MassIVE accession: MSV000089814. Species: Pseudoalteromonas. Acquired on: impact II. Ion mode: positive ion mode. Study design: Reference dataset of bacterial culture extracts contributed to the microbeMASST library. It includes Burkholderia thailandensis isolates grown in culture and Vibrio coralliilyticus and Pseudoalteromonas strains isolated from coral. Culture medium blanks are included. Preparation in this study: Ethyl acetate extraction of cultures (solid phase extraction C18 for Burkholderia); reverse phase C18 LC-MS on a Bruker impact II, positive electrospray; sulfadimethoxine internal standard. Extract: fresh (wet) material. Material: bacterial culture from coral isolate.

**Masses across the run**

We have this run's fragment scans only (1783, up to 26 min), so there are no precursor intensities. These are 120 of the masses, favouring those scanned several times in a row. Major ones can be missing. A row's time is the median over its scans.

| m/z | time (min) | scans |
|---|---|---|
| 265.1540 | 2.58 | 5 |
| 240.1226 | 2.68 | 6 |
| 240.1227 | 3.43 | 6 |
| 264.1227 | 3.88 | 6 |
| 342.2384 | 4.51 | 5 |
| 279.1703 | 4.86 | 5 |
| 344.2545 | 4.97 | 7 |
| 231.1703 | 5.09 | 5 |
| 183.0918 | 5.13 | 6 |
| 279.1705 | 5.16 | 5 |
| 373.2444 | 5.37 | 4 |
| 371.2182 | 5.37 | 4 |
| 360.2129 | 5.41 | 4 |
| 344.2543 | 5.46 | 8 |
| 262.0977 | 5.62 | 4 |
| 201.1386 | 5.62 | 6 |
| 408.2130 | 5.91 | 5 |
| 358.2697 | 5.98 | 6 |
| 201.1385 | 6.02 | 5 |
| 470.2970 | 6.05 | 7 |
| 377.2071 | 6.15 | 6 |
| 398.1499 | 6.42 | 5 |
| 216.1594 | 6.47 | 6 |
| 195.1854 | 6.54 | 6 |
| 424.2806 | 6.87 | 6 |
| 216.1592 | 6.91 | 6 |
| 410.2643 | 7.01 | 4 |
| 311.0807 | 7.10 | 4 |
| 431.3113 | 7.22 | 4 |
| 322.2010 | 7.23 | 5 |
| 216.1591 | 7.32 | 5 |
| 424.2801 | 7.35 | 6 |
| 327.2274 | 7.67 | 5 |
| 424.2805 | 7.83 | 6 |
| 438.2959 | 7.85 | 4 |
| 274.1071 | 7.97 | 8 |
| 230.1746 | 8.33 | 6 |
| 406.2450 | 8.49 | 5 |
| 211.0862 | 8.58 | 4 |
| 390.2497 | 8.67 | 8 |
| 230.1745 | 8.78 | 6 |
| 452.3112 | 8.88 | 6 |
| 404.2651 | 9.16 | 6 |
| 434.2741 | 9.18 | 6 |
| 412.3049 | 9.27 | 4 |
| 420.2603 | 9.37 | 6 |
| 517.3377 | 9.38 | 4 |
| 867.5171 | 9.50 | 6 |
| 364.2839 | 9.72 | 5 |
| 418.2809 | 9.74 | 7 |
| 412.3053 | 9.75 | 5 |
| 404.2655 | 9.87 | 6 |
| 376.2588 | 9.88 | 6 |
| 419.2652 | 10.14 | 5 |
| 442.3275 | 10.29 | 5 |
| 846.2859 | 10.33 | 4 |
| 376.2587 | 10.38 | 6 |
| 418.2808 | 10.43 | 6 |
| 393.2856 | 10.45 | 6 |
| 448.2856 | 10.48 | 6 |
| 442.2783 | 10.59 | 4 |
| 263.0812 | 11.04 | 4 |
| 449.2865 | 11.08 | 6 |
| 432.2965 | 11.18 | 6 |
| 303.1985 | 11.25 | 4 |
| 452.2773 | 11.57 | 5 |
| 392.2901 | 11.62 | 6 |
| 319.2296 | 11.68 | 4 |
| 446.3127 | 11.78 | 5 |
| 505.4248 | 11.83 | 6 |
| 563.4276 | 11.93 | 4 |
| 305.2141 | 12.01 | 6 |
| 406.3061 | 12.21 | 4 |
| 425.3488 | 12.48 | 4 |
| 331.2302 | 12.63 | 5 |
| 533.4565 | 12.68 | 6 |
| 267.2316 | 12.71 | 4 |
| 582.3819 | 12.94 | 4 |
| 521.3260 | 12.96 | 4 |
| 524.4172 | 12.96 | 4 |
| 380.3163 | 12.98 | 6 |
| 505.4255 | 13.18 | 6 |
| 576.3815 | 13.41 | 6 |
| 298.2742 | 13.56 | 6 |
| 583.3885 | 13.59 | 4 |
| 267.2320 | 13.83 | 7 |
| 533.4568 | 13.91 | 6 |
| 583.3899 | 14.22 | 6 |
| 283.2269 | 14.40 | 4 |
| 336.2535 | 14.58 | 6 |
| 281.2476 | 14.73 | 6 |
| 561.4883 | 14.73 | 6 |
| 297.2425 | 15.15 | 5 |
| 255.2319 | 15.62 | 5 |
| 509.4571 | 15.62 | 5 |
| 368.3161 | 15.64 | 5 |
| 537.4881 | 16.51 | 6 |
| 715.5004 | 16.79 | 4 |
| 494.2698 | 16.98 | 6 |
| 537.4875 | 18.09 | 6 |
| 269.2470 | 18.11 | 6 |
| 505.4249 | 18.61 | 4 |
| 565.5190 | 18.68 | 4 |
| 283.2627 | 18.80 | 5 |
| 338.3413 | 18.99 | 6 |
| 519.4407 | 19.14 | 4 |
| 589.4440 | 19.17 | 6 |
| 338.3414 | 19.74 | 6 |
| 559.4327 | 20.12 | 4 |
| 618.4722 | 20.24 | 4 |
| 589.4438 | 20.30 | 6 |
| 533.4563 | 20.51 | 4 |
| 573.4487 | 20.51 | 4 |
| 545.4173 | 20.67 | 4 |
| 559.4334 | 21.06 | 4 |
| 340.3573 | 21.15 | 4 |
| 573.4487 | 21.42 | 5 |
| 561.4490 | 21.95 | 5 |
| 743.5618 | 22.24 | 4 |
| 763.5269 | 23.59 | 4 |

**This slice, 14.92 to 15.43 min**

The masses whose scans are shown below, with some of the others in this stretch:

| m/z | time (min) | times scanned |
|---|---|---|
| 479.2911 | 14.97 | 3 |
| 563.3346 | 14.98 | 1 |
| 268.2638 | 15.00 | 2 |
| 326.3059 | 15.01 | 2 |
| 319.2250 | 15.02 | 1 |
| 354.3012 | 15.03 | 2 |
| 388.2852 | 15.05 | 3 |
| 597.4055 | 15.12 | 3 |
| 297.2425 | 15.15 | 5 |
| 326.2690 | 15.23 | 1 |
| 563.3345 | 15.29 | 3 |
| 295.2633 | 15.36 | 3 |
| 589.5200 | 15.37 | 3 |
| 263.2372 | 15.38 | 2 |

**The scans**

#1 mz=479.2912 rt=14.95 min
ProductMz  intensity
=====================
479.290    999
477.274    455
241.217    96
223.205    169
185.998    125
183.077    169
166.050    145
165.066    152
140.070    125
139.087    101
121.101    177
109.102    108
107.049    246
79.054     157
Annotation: Ion C29H39N2O4+, likely [M+H]+ of C29H38N2O4; structure open.
Possible structures for C29H38N2O4 [M+H]+ (probability): Ikarugamycin, CCC1C(C)CC2C1C=CC1C3CC=CC(=O)NCCCC4NC(=O)C(=C(O)C=CC3CC12)C4=O: 0.46 | pactamide C, CCC1CC2CC3C=CC=CC(=O)NCCCC4NC(=O)C(=C4O)C(=O)C=CC=CCC3C2C1C: 0.09 | something else: 0.45
Assigned peaks: 79.054 C6H7+ | 107.049 C7H7O+ | 109.102 C8H13+ | 121.101 C9H13+ | 139.087 C7H11N2O+ | 140.070 C7H10NO2+ | 165.066 C8H9N2O2+ | 166.050 C8H8NO3+ | 183.077 C8H11N2O3+ | 223.205 C15H27O+ | 241.217 C15H29O2+ | 479.290 precursor

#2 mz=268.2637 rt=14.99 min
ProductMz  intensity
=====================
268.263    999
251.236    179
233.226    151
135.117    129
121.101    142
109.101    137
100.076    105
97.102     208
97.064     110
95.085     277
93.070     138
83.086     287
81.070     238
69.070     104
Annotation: Composition C17H34NO+; not identified further.
Assigned peaks: 69.070 C5H9+ | 81.070 C6H9+ | 83.086 C6H11+ | 93.070 C7H9+ | 95.085 C7H11+ | 97.064 C6H9O+ | 97.102 C7H13+ | 100.076 C5H10NO+ | 109.101 C8H13+ | 121.101 C9H13+ | 135.117 C10H15+ | 233.226 C17H29+ (H2O + NH3 lost) | 251.236 C17H31O+ (NH3 lost) | 268.263 precursor

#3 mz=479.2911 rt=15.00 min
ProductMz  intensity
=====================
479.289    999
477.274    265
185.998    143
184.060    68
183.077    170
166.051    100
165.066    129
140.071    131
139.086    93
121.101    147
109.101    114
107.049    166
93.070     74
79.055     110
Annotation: Ion C29H39N2O4+, likely [M+H]+ of C29H38N2O4; structure open.
Possible structures for C29H38N2O4 [M+H]+ (probability): Ikarugamycin, CCC1C(C)CC2C1C=CC1C3CC=CC(=O)NCCCC4NC(=O)C(=C(O)C=CC3CC12)C4=O: 0.46 | pactamide C, CCC1CC2CC3C=CC=CC(=O)NCCCC4NC(=O)C(=C4O)C(=O)C=CC=CCC3C2C1C: 0.09 | something else: 0.45
Assigned peaks: 79.055 C6H7+ | 93.070 C7H9+ | 107.049 C7H7O+ | 109.101 C8H13+ | 121.101 C9H13+ | 139.086 C7H11N2O+ | 140.071 C7H10NO2+ | 165.066 C8H9N2O2+ | 183.077 C8H11N2O3+ | 184.060 C8H10NO4+ | 479.289 precursor

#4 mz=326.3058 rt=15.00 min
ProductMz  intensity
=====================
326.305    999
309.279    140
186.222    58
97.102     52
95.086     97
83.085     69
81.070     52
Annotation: Probably NAE 18:1, C20H39NO2, as [M+H]+.
Assigned peaks: 81.070 C6H9+ | 83.085 C6H11+ | 95.086 C7H11+ | 97.102 C7H13+ | 186.222 C12H28N+ | 309.279 C20H37O2+ (NH3 lost) | 326.305 precursor

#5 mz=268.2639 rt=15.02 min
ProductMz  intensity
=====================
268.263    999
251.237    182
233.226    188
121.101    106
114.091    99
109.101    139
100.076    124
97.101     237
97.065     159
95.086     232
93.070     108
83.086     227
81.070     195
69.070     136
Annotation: Composition C17H34NO+; not identified further.
Assigned peaks: 69.070 C5H9+ | 81.070 C6H9+ | 83.086 C6H11+ | 93.070 C7H9+ | 95.086 C7H11+ | 97.065 C6H9O+ | 97.101 C7H13+ | 100.076 C5H10NO+ | 109.101 C8H13+ | 114.091 C6H12NO+ | 121.101 C9H13+ | 233.226 C17H29+ (H2O + NH3 lost) | 251.237 C17H31O+ (NH3 lost) | 268.263 precursor

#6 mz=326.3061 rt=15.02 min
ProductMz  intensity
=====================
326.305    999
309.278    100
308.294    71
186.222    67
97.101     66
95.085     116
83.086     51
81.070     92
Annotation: Lipid NAE 18:1 (C20H39NO2, [M+H]+); chains and positions are not fixed.
Assigned peaks: 81.070 C6H9+ | 83.086 C6H11+ | 95.085 C7H11+ | 97.101 C7H13+ | 186.222 C12H28N+ | 308.294 C20H38NO+ (H2O lost) | 309.278 C20H37O2+ (NH3 lost) | 326.305 precursor

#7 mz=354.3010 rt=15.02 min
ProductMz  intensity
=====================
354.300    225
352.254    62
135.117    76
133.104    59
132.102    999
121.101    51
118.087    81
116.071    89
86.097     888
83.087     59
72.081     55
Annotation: Ion C21H40NO3+, likely [M+H]+ of C21H39NO3; structure open. Likely class: Carboxylic acids and derivatives.
Assigned peaks: 72.081 C4H10N+ | 86.097 C5H12N+ | 116.071 C5H10NO2+ | 118.087 C5H12NO2+ | 121.101 C9H13+ | 132.102 C6H14NO2+ | 135.117 C10H15+ | 354.300 precursor

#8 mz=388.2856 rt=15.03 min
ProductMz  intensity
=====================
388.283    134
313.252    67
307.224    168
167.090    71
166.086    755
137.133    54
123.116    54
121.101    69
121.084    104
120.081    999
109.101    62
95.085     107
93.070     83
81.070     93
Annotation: Ion C24H38NO3+, likely [M+H]+ of C24H37NO3; structure open. Likely class: Carboxylic acids and derivatives.
Assigned peaks: 81.070 C6H9+ | 93.070 C7H9+ | 95.085 C7H11+ | 109.101 C8H13+ | 120.081 C8H10N+ | 121.101 C9H13+ | 137.133 C10H17+ | 166.086 C9H12NO2+ | 313.252 C22H33O+ (C2H5NO2 lost) | 388.283 precursor

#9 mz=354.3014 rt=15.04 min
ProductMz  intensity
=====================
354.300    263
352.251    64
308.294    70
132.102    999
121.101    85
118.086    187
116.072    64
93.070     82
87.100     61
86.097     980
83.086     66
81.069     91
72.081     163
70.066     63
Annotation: Ion C21H40NO3+, likely [M+H]+ of C21H39NO3; structure open.
Assigned peaks: 70.066 C4H8N+ | 72.081 C4H10N+ | 81.069 C6H9+ | 83.086 C6H11+ | 86.097 C5H12N+ | 93.070 C7H9+ | 118.086 C5H12NO2+ | 121.101 C9H13+ | 132.102 C6H14NO2+ | 308.294 C20H38NO+ (CH2O2 lost) | 354.300 precursor

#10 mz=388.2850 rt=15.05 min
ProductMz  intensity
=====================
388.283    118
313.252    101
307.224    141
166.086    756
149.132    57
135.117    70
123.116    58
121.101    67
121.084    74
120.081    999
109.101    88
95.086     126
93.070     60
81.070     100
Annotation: Ion C24H38NO3+, likely [M+H]+ of C24H37NO3; structure open. Likely class: Carboxylic acids and derivatives.
Assigned peaks: 81.070 C6H9+ | 93.070 C7H9+ | 95.086 C7H11+ | 109.101 C8H13+ | 120.081 C8H10N+ | 121.101 C9H13+ | 123.116 C9H15+ | 135.117 C10H15+ | 149.132 C11H17+ | 166.086 C9H12NO2+ | 313.252 C22H33O+ (C2H5NO2 lost) | 388.283 precursor

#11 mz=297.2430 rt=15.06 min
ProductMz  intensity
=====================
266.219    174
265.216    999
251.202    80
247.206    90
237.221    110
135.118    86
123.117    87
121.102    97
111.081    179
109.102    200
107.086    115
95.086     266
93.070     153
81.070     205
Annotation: Tentatively the lipid FA 17:2;O methyl ester (C18H32O3, [M+H]+).
Assigned peaks: 81.070 C6H9+ | 93.070 C7H9+ | 95.086 C7H11+ | 107.086 C8H11+ | 109.102 C8H13+ | 111.081 C7H11O+ | 121.102 C9H13+ | 123.117 C9H15+ | 135.118 C10H15+ | 237.221 C16H29O+ (C2H4O2 lost) | 247.206 C17H27O+ | 265.216 C17H29O2+ (CH4O lost)

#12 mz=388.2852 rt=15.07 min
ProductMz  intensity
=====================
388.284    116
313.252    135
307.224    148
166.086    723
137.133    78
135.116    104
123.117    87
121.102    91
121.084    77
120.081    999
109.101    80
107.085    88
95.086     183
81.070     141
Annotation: Ion C24H38NO3+, likely [M+H]+ of C24H37NO3; structure open. Likely class: Carboxylic acids and derivatives.
Assigned peaks: 81.070 C6H9+ | 95.086 C7H11+ | 107.085 C8H11+ | 109.101 C8H13+ | 120.081 C8H10N+ | 121.102 C9H13+ | 123.117 C9H15+ | 135.116 C10H15+ | 137.133 C10H17+ | 166.086 C9H12NO2+ | 313.252 C22H33O+ (C2H5NO2 lost) | 388.284 precursor

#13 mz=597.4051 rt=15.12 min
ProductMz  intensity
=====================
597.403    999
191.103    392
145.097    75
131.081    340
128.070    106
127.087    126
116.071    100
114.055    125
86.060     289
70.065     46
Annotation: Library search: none. Formula: undetermined. By mass alone: 145.097 C6H13N2O2+, 131.081 C5H11N2O2+, 127.087 C6H11N2O+, 116.071 C5H10NO2+, 114.055 C5H8NO2+, 86.060 C4H8NO+, 70.065 C4H8N+.

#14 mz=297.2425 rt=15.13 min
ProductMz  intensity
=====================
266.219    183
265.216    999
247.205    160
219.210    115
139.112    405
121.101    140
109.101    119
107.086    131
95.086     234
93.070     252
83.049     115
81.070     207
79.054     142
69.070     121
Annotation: Tentatively the lipid FA 17:2;O methyl ester (C18H32O3, [M+H]+).
Assigned peaks: 69.070 C5H9+ | 79.054 C6H7+ | 81.070 C6H9+ | 83.049 C5H7O+ | 93.070 C7H9+ | 95.086 C7H11+ | 107.086 C8H11+ | 109.101 C8H13+ | 121.101 C9H13+ | 139.112 C9H15O+ | 219.210 C16H27+ (C2H6O3 lost) | 247.205 C17H27O+ | 265.216 C17H29O2+ (CH4O lost)

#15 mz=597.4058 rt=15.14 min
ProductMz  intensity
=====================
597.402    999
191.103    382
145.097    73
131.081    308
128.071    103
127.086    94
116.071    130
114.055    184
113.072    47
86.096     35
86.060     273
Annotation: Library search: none. Formula: undetermined. By mass alone: 145.097 C6H13N2O2+, 131.081 C5H11N2O2+, 128.071 C6H10NO2+, 127.086 C6H11N2O+, 116.071 C5H10NO2+, 114.055 C5H8NO2+, 86.096 C5H12N+, 86.060 C4H8NO+.

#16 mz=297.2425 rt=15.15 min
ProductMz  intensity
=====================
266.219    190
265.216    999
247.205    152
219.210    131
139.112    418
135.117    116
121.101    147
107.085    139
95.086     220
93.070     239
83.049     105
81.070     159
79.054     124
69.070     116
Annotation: Tentatively the lipid FA 17:2;O methyl ester (C18H32O3, [M+H]+).
Assigned peaks: 69.070 C5H9+ | 79.054 C6H7+ | 81.070 C6H9+ | 83.049 C5H7O+ | 93.070 C7H9+ | 95.086 C7H11+ | 107.085 C8H11+ | 121.101 C9H13+ | 135.117 C10H15+ | 139.112 C9H15O+ | 219.210 C16H27+ (C2H6O3 lost) | 247.205 C17H27O+ | 265.216 C17H29O2+ (CH4O lost)

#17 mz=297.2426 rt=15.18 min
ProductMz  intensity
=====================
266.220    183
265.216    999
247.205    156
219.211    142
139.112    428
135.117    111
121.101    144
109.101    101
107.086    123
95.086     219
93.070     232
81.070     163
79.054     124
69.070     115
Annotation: Tentatively the lipid FA 17:2;O methyl ester (C18H32O3, [M+H]+).
Assigned peaks: 69.070 C5H9+ | 79.054 C6H7+ | 81.070 C6H9+ | 93.070 C7H9+ | 95.086 C7H11+ | 107.086 C8H11+ | 109.101 C8H13+ | 121.101 C9H13+ | 135.117 C10H15+ | 139.112 C9H15O+ | 219.211 C16H27+ (C2H6O3 lost) | 247.205 C17H27O+ | 265.216 C17H29O2+ (CH4O lost)

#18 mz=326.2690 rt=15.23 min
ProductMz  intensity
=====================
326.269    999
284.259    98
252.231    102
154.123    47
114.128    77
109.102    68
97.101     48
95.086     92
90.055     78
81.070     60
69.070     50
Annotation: Composition C19H36NO3+; not identified further.
Assigned peaks: 69.070 C5H9+ | 81.070 C6H9+ | 90.055 C3H8NO2+ | 95.086 C7H11+ | 97.101 C7H13+ | 109.102 C8H13+ | 114.128 C7H16N+ | 154.123 C9H16NO+ | 284.259 C17H34NO2+ (C2H2O lost) | 326.269 precursor

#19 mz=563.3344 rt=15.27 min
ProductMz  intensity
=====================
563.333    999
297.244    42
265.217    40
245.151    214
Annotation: Ion C33H48NaO6+, likely [M+Na]+ of C33H48O6; structure open. This scan alone may not settle the call.
Possible structures for C33H48O6 [M+Na]+ (probability): Leptomycin, CCC(C=CC1OC(=O)C=CC1C)=CC(C)CC=CC(C)=CC(C)C(=O)C(C)C(O)C(C)CC(C)=CC(=O)O: 0.20 | something else: 0.80
Assigned peaks: 245.151 C14H22NaO2+ | 265.217 C17H29O2+ | 563.333 precursor

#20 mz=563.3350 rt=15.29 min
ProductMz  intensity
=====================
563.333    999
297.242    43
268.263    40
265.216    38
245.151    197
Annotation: Ion C33H48NaO6+, likely [M+Na]+ of C33H48O6; structure open. This scan alone may not settle the call.
Possible structures for C33H48O6 [M+Na]+ (probability): Leptomycin, CCC(C=CC1OC(=O)C=CC1C)=CC(C)CC=CC(C)=CC(C)C(=O)C(C)C(O)C(C)CC(C)=CC(=O)O: 0.20 | something else: 0.80
Assigned peaks: 245.151 C14H22NaO2+ | 265.216 C17H29O2+ | 297.242 C18H33O3+ | 563.333 precursor

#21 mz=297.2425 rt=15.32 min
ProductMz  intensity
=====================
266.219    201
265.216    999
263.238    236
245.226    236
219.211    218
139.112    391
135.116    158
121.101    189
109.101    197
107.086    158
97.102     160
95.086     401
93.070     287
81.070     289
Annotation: Composition C18H33O3+; not identified further.
Assigned peaks: 81.070 C6H9+ | 93.070 C7H9+ | 95.086 C7H11+ | 97.102 C7H13+ | 107.086 C8H11+ | 109.101 C8H13+ | 121.101 C9H13+ | 135.116 C10H15+ | 139.112 C9H15O+ | 219.211 C16H27+ (C2H6O3 lost) | 265.216 C17H29O2+ (CH4O lost)

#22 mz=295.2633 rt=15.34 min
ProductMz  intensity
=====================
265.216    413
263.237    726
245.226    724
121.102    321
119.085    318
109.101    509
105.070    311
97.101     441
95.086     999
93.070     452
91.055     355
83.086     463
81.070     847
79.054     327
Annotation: Ion C19H35O2+, likely [M+H]+ of C19H34O2; structure open.
Assigned peaks: 79.054 C6H7+ | 81.070 C6H9+ | 83.086 C6H11+ | 91.055 C7H7+ | 93.070 C7H9+ | 95.086 C7H11+ | 97.101 C7H13+ | 105.070 C8H9+ | 109.101 C8H13+ | 119.085 C9H11+ | 121.102 C9H13+ | 245.226 C18H29+ | 263.237 C18H31O+ (CH4O lost) | 265.216 C17H29O2+ (C2H6 lost)

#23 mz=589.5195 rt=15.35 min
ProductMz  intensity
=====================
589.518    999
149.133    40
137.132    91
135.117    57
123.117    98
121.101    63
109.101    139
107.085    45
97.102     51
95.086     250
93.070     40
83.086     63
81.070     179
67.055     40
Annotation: Elutes with scan 22, and together they fit one molecule, C19H34O2, as [M+H]+ there and [2M+H]+ here. So this ion is probably C38H69O4+.
Assigned peaks: 67.055 C5H7+ | 81.070 C6H9+ | 83.086 C6H11+ | 93.070 C7H9+ | 95.086 C7H11+ | 97.102 C7H13+ | 107.085 C8H11+ | 109.101 C8H13+ | 121.101 C9H13+ | 123.117 C9H15+ | 135.117 C10H15+ | 137.132 C10H17+ | 149.133 C11H17+ | 589.518 precursor

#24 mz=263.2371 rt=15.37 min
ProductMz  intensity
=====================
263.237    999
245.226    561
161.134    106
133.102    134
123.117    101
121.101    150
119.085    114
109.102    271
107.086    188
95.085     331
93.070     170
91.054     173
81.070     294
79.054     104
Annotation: Composition C18H31O+; not identified further. Likely class: Fatty Acyls. May be an in-source fragment.
Assigned peaks: 79.054 C6H7+ | 81.070 C6H9+ | 91.054 C7H7+ | 93.070 C7H9+ | 95.085 C7H11+ | 107.086 C8H11+ | 109.102 C8H13+ | 119.085 C9H11+ | 121.101 C9H13+ | 123.117 C9H15+ | 133.102 C10H13+ | 245.226 C18H29+ (H2O lost) | 263.237 precursor

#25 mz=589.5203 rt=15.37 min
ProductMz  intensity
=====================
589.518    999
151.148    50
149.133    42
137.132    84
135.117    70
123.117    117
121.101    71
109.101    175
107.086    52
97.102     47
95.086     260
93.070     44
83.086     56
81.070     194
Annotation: Comes out with scan 22, and the two masses fit one molecule, C19H34O2, as [M+H]+ there and [2M+H]+ here. From this scan alone: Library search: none. Formula candidates: C38H69O4+, score 0.71. If C38H69O4+: fragments: 151.148 C11H19+, 149.133 C11H17+, 137.132 C10H17+, 135.117 C10H15+, 123.117 C9H15+, 121.101 C9H13+, 109.101 C8H13+, 107.086 C8H11+, 97.102 C7H13+, 95.086 C7H11+, 93.070 C7H9+, 83.086 C6H11+, 81.070 C6H9+.

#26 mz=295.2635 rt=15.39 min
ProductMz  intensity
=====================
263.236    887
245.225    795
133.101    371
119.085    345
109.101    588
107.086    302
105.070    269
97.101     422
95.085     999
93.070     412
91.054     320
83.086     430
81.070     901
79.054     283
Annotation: Ion C19H35O2+, likely [M+H]+ of C19H34O2; structure open. Likely class: Fatty Acyls.
Assigned peaks: 79.054 C6H7+ | 81.070 C6H9+ | 83.086 C6H11+ | 91.054 C7H7+ | 93.070 C7H9+ | 95.085 C7H11+ | 97.101 C7H13+ | 105.070 C8H9+ | 107.086 C8H11+ | 109.101 C8H13+ | 119.085 C9H11+ | 133.101 C10H13+ | 263.236 C18H31O+ (CH4O lost)

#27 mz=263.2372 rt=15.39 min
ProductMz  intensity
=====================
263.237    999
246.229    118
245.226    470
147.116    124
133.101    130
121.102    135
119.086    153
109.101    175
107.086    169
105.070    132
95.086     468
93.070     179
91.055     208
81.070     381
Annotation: Composition C18H31O+; not identified further. Likely class: Fatty Acyls. May be an in-source fragment.
Assigned peaks: 81.070 C6H9+ | 91.055 C7H7+ | 93.070 C7H9+ | 95.086 C7H11+ | 105.070 C8H9+ | 107.086 C8H11+ | 109.101 C8H13+ | 119.086 C9H11+ | 121.102 C9H13+ | 133.101 C10H13+ | 147.116 C11H15+ | 245.226 C18H29+ (H2O lost) | 263.237 precursor

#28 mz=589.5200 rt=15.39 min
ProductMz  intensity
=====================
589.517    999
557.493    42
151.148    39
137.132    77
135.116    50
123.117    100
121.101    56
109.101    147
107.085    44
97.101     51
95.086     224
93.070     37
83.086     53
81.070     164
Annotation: Elutes with scan 22, and together they fit one molecule, C19H34O2, as [M+H]+ there and [2M+H]+ here. So this ion is probably C38H69O4+.
Assigned peaks: 81.070 C6H9+ | 83.086 C6H11+ | 93.070 C7H9+ | 95.086 C7H11+ | 97.101 C7H13+ | 107.085 C8H11+ | 109.101 C8H13+ | 121.101 C9H13+ | 123.117 C9H15+ | 135.116 C10H15+ | 137.132 C10H17+ | 151.148 C11H19+ | 557.493 C37H65O3+ (CH4O lost) | 589.517 precursor

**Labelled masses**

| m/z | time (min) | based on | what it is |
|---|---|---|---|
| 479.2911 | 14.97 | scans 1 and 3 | probably C29H38N2O4 [M+H]+ |
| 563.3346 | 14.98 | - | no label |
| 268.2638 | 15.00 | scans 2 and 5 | C17H34NO+ |
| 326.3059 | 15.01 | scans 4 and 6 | likely NAE 18:1, C20H39NO2 [M+H]+ |
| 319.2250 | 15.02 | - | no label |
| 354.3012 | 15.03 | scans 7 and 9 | probably C21H39NO3 [M+H]+ |
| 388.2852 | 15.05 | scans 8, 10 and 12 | probably C24H37NO3 [M+H]+ |
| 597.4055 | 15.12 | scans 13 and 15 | no label |
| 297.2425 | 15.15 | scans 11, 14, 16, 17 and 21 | tentatively FA 17:2;O methyl ester, C18H32O3 [M+H]+ |
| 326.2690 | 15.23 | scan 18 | C19H36NO3+ |
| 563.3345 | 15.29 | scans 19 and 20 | probably C33H48O6 [M+Na]+ |
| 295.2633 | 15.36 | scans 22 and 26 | probably C19H34O2 [M+H]+ |
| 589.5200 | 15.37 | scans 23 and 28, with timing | probably [2M+H]+ of the molecule that gives 295.2633 (C19H34O2) |
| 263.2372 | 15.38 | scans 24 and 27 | C18H31O+ |

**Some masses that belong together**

- At 15.36 min, 2 masses probably come from one molecule, C19H34O2: 295.2633 [M+H]+ and 589.5200 [2M+H]+.